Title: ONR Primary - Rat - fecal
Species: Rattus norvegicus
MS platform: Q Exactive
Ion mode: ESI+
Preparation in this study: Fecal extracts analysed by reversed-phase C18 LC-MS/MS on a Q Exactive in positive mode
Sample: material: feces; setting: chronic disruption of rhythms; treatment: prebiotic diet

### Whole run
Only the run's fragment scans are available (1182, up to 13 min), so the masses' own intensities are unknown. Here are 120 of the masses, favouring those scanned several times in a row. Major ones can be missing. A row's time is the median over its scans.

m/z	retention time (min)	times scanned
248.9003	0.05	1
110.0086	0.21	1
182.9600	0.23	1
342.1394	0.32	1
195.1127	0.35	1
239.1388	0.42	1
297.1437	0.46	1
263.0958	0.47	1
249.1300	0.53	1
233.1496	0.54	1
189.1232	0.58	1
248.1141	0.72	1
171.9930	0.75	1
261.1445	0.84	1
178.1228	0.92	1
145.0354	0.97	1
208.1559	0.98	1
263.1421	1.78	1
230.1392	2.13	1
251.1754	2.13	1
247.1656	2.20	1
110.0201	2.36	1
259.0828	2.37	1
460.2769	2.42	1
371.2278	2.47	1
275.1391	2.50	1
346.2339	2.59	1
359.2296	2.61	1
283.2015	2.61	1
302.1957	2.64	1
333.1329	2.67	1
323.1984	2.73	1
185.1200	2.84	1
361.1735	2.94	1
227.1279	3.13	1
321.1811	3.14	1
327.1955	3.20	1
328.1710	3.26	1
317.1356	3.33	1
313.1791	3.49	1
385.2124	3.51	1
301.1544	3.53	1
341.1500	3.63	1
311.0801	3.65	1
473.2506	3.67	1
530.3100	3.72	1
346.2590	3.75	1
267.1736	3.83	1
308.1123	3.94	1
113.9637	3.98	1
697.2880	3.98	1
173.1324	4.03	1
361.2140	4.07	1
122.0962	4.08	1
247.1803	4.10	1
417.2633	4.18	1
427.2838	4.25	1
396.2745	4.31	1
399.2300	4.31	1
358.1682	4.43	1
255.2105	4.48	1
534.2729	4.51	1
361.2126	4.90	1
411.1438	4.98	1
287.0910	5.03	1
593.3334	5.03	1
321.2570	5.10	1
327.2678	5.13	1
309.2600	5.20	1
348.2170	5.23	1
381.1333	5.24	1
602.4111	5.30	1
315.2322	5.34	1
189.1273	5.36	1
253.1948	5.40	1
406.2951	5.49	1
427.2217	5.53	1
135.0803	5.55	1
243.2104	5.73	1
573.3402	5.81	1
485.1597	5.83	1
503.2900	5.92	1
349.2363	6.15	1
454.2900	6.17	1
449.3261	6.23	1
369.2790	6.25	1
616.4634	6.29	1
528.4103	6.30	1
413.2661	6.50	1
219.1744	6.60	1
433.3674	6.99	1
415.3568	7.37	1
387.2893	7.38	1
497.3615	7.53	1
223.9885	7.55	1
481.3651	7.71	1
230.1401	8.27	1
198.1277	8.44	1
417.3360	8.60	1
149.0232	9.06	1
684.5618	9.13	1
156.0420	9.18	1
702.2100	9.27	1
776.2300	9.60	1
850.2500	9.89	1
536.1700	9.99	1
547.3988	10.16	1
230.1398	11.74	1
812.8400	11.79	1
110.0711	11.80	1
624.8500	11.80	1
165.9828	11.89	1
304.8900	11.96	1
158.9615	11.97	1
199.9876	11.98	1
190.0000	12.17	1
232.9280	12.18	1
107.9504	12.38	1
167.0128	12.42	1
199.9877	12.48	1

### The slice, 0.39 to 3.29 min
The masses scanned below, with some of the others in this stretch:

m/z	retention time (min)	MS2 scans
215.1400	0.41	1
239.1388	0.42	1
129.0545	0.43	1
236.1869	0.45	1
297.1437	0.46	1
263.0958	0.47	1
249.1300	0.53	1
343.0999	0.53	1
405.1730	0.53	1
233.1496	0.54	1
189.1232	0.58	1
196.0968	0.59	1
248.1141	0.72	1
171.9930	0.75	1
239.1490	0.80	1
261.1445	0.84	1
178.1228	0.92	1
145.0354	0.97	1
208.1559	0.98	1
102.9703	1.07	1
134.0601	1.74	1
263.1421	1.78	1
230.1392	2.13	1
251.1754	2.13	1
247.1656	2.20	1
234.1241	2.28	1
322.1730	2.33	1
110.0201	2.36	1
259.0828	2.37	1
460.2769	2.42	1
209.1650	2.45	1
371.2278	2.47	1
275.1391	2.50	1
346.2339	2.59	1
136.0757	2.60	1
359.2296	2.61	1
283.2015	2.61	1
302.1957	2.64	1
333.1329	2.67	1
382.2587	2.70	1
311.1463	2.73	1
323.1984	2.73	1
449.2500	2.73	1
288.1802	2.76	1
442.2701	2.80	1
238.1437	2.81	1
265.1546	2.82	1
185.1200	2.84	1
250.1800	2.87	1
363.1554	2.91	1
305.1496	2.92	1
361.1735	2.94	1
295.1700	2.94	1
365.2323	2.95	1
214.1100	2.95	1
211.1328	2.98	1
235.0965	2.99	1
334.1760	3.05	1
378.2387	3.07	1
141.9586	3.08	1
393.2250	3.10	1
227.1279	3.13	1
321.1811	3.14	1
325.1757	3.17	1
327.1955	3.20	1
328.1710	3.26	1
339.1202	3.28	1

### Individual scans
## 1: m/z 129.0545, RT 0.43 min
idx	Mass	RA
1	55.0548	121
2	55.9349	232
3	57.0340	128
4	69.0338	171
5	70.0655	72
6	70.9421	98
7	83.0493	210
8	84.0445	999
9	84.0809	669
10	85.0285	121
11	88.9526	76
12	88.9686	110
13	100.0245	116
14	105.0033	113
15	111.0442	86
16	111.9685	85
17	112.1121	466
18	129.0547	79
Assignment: Neutral losses: CH2O2 to 83.0493, C2H4O2 to 69.0338, C2H2O3 to 55.0548. Small ions: 111.0442 C6H7O2+, 85.0285 C4H5O2+, 84.0445 C4H6NO+, 83.0493 C5H7O+, 69.0338 C4H5O+, 57.0340 C3H5O+, 55.0548 C4H7+. No formula scored well. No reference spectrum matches.

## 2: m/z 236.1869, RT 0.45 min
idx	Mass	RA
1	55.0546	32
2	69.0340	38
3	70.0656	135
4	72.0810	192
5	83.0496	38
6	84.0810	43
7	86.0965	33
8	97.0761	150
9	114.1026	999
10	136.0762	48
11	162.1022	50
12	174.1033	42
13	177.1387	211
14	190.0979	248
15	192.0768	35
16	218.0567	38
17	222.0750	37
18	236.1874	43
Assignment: Best ion formula, uncertain: C12H22N5+.
Annotated peaks:
236.1874: C12H22N5+ (precursor)
177.1387: C11H17N2+ loss of CH5N3
162.1022: C9H12N3+ loss of C3H10N2
114.1026: C5H12N3+ loss of C7H10N2
97.0761: C5H9N2+ loss of C7H13N3
84.0810: C5H10N+ loss of C7H12N4
72.0810: C4H10N+ loss of C8H12N4
70.0656: C4H8N+ loss of C8H14N4

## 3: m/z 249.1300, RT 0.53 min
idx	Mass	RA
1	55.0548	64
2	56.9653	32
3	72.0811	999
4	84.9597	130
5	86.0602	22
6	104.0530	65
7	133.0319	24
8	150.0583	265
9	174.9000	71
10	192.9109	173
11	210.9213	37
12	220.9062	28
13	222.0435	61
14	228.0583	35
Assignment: Small ions: 55.0548 C4H7+. No formula scored well. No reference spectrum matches.

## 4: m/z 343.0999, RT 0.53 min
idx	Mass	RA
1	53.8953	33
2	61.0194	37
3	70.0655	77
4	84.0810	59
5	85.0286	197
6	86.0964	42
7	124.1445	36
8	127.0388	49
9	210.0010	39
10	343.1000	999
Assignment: Small ions: 86.0964 C5H12N+, 85.0286 C4H5O2+, 84.0810 C5H10N+, 70.0655 C4H8N+. No formula scored well. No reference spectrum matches.

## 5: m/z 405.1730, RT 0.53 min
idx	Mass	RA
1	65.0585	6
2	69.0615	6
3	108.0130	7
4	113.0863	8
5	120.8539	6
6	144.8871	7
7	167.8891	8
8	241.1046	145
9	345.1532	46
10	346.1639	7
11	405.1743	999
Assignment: Neutral losses: C2H4O2 to 345.1532. Ranked ion formulas (unconfirmed): C16H30NaO10+ 0.28. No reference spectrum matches.

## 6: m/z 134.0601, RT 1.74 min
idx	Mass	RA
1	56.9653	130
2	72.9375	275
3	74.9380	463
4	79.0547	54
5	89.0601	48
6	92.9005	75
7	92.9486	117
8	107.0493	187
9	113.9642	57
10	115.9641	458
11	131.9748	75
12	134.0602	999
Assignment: Ion formula C8H8NO+; adduct and structure open. A better scan would help confirm this. Some main peaks are unassigned, so the spectrum may be mixed.

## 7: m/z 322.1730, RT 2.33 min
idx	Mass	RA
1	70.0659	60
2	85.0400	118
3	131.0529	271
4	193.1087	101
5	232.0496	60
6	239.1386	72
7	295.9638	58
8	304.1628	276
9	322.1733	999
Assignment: Neutral losses: H2O to 304.1628. Small ions: 85.0400 C3H5N2O+, 70.0659 C4H8N+. No formula scored well. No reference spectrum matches.

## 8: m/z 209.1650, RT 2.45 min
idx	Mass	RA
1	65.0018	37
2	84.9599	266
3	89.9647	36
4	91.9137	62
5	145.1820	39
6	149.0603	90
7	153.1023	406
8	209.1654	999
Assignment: Best ion formula, uncertain: C12H21N2O+. A better scan would help confirm this.

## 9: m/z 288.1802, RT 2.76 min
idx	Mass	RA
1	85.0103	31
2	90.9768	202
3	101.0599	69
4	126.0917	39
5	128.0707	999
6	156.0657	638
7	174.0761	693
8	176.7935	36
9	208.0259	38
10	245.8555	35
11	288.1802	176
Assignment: Likely formula C14H25NO5 ([M+H]+, ion C14H26NO5+). Likely class: Carboxylic acids and derivatives.
Annotated peaks:
288.1802: C14H26NO5+ (precursor)
174.0761: C7H12NO4+ loss of C7H14O
156.0657: C7H10NO3+ loss of C7H16O2
128.0707: C6H10NO2+ loss of C8H16O3
101.0599: C5H9O2+ loss of C9H17NO3

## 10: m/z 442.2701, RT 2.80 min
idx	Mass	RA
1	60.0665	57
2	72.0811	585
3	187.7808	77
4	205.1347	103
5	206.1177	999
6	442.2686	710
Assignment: Best ion formula, uncertain: C25H36N3O4+.
Annotated peaks:
442.2686: C25H36N3O4+ (precursor)
206.1177: C12H16NO2+
205.1347: C12H17N2O+
72.0811: C4H10N+

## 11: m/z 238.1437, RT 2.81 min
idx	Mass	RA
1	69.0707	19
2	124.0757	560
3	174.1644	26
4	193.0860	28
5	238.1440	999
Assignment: Likely formula C13H19NO3 ([M+H]+, ion C13H20NO3+).
Annotated peaks:
238.1440: C13H20NO3+ (precursor)
193.0860: C11H13O3+ loss of C2H7N
124.0757: C7H10NO+ loss of C6H10O2

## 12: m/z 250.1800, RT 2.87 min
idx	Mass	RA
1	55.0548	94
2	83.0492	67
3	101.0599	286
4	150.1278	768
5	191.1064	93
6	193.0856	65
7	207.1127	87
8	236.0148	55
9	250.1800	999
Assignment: Ion formula C15H24NO2+; adduct and structure open.
Annotated peaks:
250.1800: C15H24NO2+ (precursor)
191.1064: C12H15O2+ loss of C3H9N
150.1278: C10H16N+ loss of C5H8O2
101.0599: C5H9O2+ loss of C10H15N
83.0492: C5H7O+ loss of C10H17NO
55.0548: C4H7+ loss of C11H17NO2

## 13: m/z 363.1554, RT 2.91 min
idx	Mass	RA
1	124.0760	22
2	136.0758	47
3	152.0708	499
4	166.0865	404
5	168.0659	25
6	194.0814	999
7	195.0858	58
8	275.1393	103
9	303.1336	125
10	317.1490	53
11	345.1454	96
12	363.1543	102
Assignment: Best ion formula, uncertain: C18H23N2O6+.
Annotated peaks:
363.1543: C18H23N2O6+ (precursor)
345.1454: C18H21N2O5+ loss of H2O
317.1490: C17H21N2O4+ loss of CH2O2
303.1336: C16H19N2O4+ loss of C2H4O2
275.1393: C15H19N2O3+ loss of C3H4O3
194.0814: C10H12NO3+ loss of C8H11NO3
166.0865: C9H12NO2+ loss of C9H11NO4
152.0708: C8H10NO2+
136.0758: C8H10NO+

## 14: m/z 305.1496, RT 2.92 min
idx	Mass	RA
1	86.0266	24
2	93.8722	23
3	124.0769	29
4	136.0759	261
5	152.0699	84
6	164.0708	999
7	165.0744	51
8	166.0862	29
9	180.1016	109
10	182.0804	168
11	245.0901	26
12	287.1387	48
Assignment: Ion formula C16H21N2O4+; adduct and structure open. Likely class: Pyridines and derivatives.
Annotated peaks:
287.1387: C16H19N2O3+ loss of H2O
182.0804: C9H12NO3+ loss of C7H9NO
180.1016: C10H14NO2+ loss of C6H7NO2
164.0708: C9H10NO2+ loss of C7H11NO2
152.0699: C8H10NO2+ loss of C8H11NO2
136.0759: C8H10NO+ loss of C8H11NO3

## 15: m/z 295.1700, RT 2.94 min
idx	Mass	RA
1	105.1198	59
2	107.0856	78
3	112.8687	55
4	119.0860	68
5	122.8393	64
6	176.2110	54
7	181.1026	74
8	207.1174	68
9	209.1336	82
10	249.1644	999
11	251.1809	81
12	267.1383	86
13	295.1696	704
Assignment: Ion formula C20H23O2+; adduct and structure open.
Annotated peaks:
295.1696: C20H23O2+ (precursor)
267.1383: C18H19O2+ loss of C2H4
249.1644: C19H21+ loss of CH2O2
209.1336: C16H17+ loss of C4H6O2
207.1174: C16H15+ loss of C4H8O2
119.0860: C9H11+ loss of C11H12O2
107.0856: C8H11+ loss of C12H12O2

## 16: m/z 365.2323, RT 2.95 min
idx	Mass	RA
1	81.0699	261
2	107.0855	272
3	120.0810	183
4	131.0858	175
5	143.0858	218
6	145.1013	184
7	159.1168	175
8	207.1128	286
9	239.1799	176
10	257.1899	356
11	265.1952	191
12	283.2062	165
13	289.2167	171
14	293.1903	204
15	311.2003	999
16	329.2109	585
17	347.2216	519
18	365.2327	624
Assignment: Formula C21H32O5 ([M+H]+), rings plus double bonds: 6. No structure assigned.
Annotated peaks:
365.2327: C21H33O5+ (precursor)
347.2216: C21H31O4+ loss of H2O
329.2109: C21H29O3+ loss of 2 H2O
311.2003: C21H27O2+ loss of 3 H2O
293.1903: C21H25O+
289.2167: C19H29O2+ loss of C2H4O3
283.2062: C20H27O+
265.1952: C20H25+
257.1899: C18H25O+ loss of C3H8O4
239.1799: C18H23+
159.1168: C12H15+
145.1013: C11H13+
143.0858: C11H11+
131.0858: C10H11+
107.0855: C8H11+
81.0699: C6H9+

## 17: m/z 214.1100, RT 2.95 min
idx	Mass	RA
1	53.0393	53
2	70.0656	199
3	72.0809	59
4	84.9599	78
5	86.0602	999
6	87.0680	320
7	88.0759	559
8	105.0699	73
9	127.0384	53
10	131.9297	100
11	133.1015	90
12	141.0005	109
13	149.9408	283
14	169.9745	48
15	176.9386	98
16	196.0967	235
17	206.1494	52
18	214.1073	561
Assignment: Likely formula C10H15NO4 ([M+H]+, ion C10H16NO4+).
Annotated peaks:
214.1073: C10H16NO4+ (precursor)
196.0967: C10H14NO3+ loss of H2O
127.0384: C6H7O3+ loss of C4H9NO
105.0699: C8H9+ loss of C2H7NO4
88.0759: C4H10NO+ loss of C6H6O3
86.0602: C4H8NO+ loss of C6H8O3
72.0809: C4H10N+ loss of C6H6O4
70.0656: C4H8N+ loss of C6H8O4
53.0393: C4H5+ loss of C6H11NO4

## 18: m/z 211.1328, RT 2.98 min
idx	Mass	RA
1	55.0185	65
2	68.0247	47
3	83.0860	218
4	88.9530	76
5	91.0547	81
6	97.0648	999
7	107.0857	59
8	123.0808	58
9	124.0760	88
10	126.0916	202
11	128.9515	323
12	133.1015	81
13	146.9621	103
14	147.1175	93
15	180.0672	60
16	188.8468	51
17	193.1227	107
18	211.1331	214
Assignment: Ion formula C12H19O3+; adduct and structure open.
Annotated peaks:
211.1331: C12H19O3+ (precursor)
193.1227: C12H17O2+ loss of H2O
147.1175: C11H15+ loss of CH2O2 + H2O
133.1015: C10H13+ loss of C2H6O3
123.0808: C8H11O+ loss of C4H8O2
107.0857: C8H11+ loss of C4H8O3
97.0648: C6H9O+ loss of C6H10O2
91.0547: C7H7+ loss of C5H12O3
83.0860: C6H11+ loss of C6H8O3
55.0185: C3H3O+ loss of C9H16O2

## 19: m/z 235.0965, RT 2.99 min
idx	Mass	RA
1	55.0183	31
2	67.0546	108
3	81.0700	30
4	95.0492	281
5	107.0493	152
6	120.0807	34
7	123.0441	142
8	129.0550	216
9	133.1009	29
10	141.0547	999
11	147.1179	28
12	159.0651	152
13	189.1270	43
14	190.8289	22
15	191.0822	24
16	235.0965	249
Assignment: Likely formula C13H14O4 ([M+H]+, ion C13H15O4+).
Annotated peaks:
235.0965: C13H15O4+ (precursor)
159.0651: C7H11O4+ loss of C6H4
141.0547: C7H9O3+ loss of C6H6O
129.0550: C6H9O3+ loss of C7H6O
123.0441: C7H7O2+ loss of C6H8O2
107.0493: C7H7O+ loss of C6H8O3
95.0492: C6H7O+ loss of C7H8O3
67.0546: C5H7+ loss of C8H8O4

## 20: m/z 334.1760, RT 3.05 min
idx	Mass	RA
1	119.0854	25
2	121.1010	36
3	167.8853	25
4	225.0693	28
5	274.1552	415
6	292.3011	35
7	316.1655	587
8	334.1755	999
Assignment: Best ion formula, uncertain: C17H24N3O4+.
Annotated peaks:
334.1755: C17H24N3O4+ (precursor)
316.1655: C17H22N3O3+ loss of H2O
274.1552: C15H20N3O2+ loss of C2H4O2
121.1010: C9H13+
119.0854: C9H11+

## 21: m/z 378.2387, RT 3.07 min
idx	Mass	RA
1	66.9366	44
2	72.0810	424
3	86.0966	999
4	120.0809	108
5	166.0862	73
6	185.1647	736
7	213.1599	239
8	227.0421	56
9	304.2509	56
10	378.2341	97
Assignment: Likely formula C20H31N3O4 ([M+H]+, ion C20H32N3O4+). Likely class: Polypeptides.
Annotated peaks:
213.1599: C11H21N2O2+ loss of C9H11NO2
185.1647: C10H21N2O+ loss of C10H11NO3
166.0862: C9H12NO2+
120.0809: C8H10N+
86.0966: C5H12N+
72.0810: C4H10N+
Structure candidates for C20H31N3O4 [M+H]+, most likely first:
Ile-Val-Phe, CCC(C)C(N)C(=O)NC(C(=O)NC(Cc1ccccc1)C(=O)O)C(C)C 0.44
Leu-Val-Phe, CC(C)CC(N)C(=O)NC(C(=O)NC(Cc1ccccc1)C(=O)O)C(C)C 0.04
Val-Ile-Phe, CCC(C)C(NC(=O)C(N)C(C)C)C(=O)NC(Cc1ccccc1)C(=O)O 0.03
something else 0.49

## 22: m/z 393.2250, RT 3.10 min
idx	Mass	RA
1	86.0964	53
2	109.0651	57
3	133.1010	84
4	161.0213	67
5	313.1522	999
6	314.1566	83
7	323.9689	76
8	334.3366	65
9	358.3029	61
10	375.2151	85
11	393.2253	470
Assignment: Best ion formula, uncertain: C20H34NaO6+. A better scan would help confirm this. Some main peaks are unassigned, so the spectrum may be mixed.

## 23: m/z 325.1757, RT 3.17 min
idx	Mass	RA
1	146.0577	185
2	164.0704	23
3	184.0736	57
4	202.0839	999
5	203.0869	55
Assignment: Best ion formula, uncertain: C19H26NaO3+. This ion alone may not settle the call. Some main peaks are unassigned, so the spectrum may be mixed.

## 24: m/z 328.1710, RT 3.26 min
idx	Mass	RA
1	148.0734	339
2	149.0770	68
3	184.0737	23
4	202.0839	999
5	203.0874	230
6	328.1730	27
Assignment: Best ion formula, uncertain: C17H24N2NaO3+. The selected precursor is its M+1 isotope peak.

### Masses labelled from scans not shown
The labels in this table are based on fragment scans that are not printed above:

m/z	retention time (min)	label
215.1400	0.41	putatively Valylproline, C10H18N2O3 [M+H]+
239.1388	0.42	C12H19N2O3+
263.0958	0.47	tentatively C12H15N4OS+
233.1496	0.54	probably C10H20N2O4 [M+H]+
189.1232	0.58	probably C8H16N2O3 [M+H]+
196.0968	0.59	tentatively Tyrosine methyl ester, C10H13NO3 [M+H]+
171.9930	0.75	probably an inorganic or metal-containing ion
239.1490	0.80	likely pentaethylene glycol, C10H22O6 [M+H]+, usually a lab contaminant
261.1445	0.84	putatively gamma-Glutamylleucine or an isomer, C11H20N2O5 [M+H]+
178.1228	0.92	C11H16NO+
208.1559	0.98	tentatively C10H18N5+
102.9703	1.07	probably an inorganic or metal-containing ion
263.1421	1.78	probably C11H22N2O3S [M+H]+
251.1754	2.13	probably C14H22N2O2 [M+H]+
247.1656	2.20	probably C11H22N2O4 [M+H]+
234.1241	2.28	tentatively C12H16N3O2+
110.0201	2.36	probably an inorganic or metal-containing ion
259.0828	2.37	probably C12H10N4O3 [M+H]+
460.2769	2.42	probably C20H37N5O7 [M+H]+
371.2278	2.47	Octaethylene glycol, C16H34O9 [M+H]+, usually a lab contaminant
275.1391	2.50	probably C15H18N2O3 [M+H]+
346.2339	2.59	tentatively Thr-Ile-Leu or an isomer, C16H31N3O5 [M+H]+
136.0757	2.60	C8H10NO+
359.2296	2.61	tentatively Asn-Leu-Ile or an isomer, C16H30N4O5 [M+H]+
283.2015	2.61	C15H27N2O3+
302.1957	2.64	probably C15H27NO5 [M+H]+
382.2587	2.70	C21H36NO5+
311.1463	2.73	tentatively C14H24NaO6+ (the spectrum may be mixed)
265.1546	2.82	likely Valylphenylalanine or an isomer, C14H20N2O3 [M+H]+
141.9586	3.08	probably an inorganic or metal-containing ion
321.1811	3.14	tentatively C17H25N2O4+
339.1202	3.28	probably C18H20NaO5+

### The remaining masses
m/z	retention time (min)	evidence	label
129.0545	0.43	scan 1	unknown
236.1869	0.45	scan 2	tentatively C12H22N5+
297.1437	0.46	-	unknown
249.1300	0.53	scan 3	unknown
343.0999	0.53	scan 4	unknown
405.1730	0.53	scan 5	unknown
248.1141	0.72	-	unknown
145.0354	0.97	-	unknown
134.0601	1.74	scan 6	probably C8H8NO+ (the spectrum may be mixed)
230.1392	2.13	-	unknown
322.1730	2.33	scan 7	unknown
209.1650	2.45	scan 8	tentatively C12H21N2O+
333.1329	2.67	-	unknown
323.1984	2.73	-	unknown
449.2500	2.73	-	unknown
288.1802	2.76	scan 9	probably C14H25NO5 [M+H]+
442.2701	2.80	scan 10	tentatively C25H36N3O4+
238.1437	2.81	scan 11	probably C13H19NO3 [M+H]+
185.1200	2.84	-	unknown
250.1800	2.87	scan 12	C15H24NO2+
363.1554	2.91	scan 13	tentatively C18H23N2O6+
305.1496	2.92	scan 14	C16H21N2O4+
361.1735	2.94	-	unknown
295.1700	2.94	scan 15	C20H23O2+
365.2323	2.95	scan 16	probably C21H32O5 [M+H]+
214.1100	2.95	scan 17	probably C10H15NO4 [M+H]+
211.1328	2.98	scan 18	C12H19O3+
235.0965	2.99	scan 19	probably C13H14O4 [M+H]+
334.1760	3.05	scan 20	tentatively C17H24N3O4+
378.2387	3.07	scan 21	probably C20H31N3O4 [M+H]+
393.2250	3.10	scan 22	tentatively C20H34NaO6+ (the spectrum may be mixed)
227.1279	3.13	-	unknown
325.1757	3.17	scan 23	tentatively C19H26NaO3+ (the spectrum may be mixed)
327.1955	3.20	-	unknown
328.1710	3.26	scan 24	perhaps an isotope peak of C17H24N2NaO3+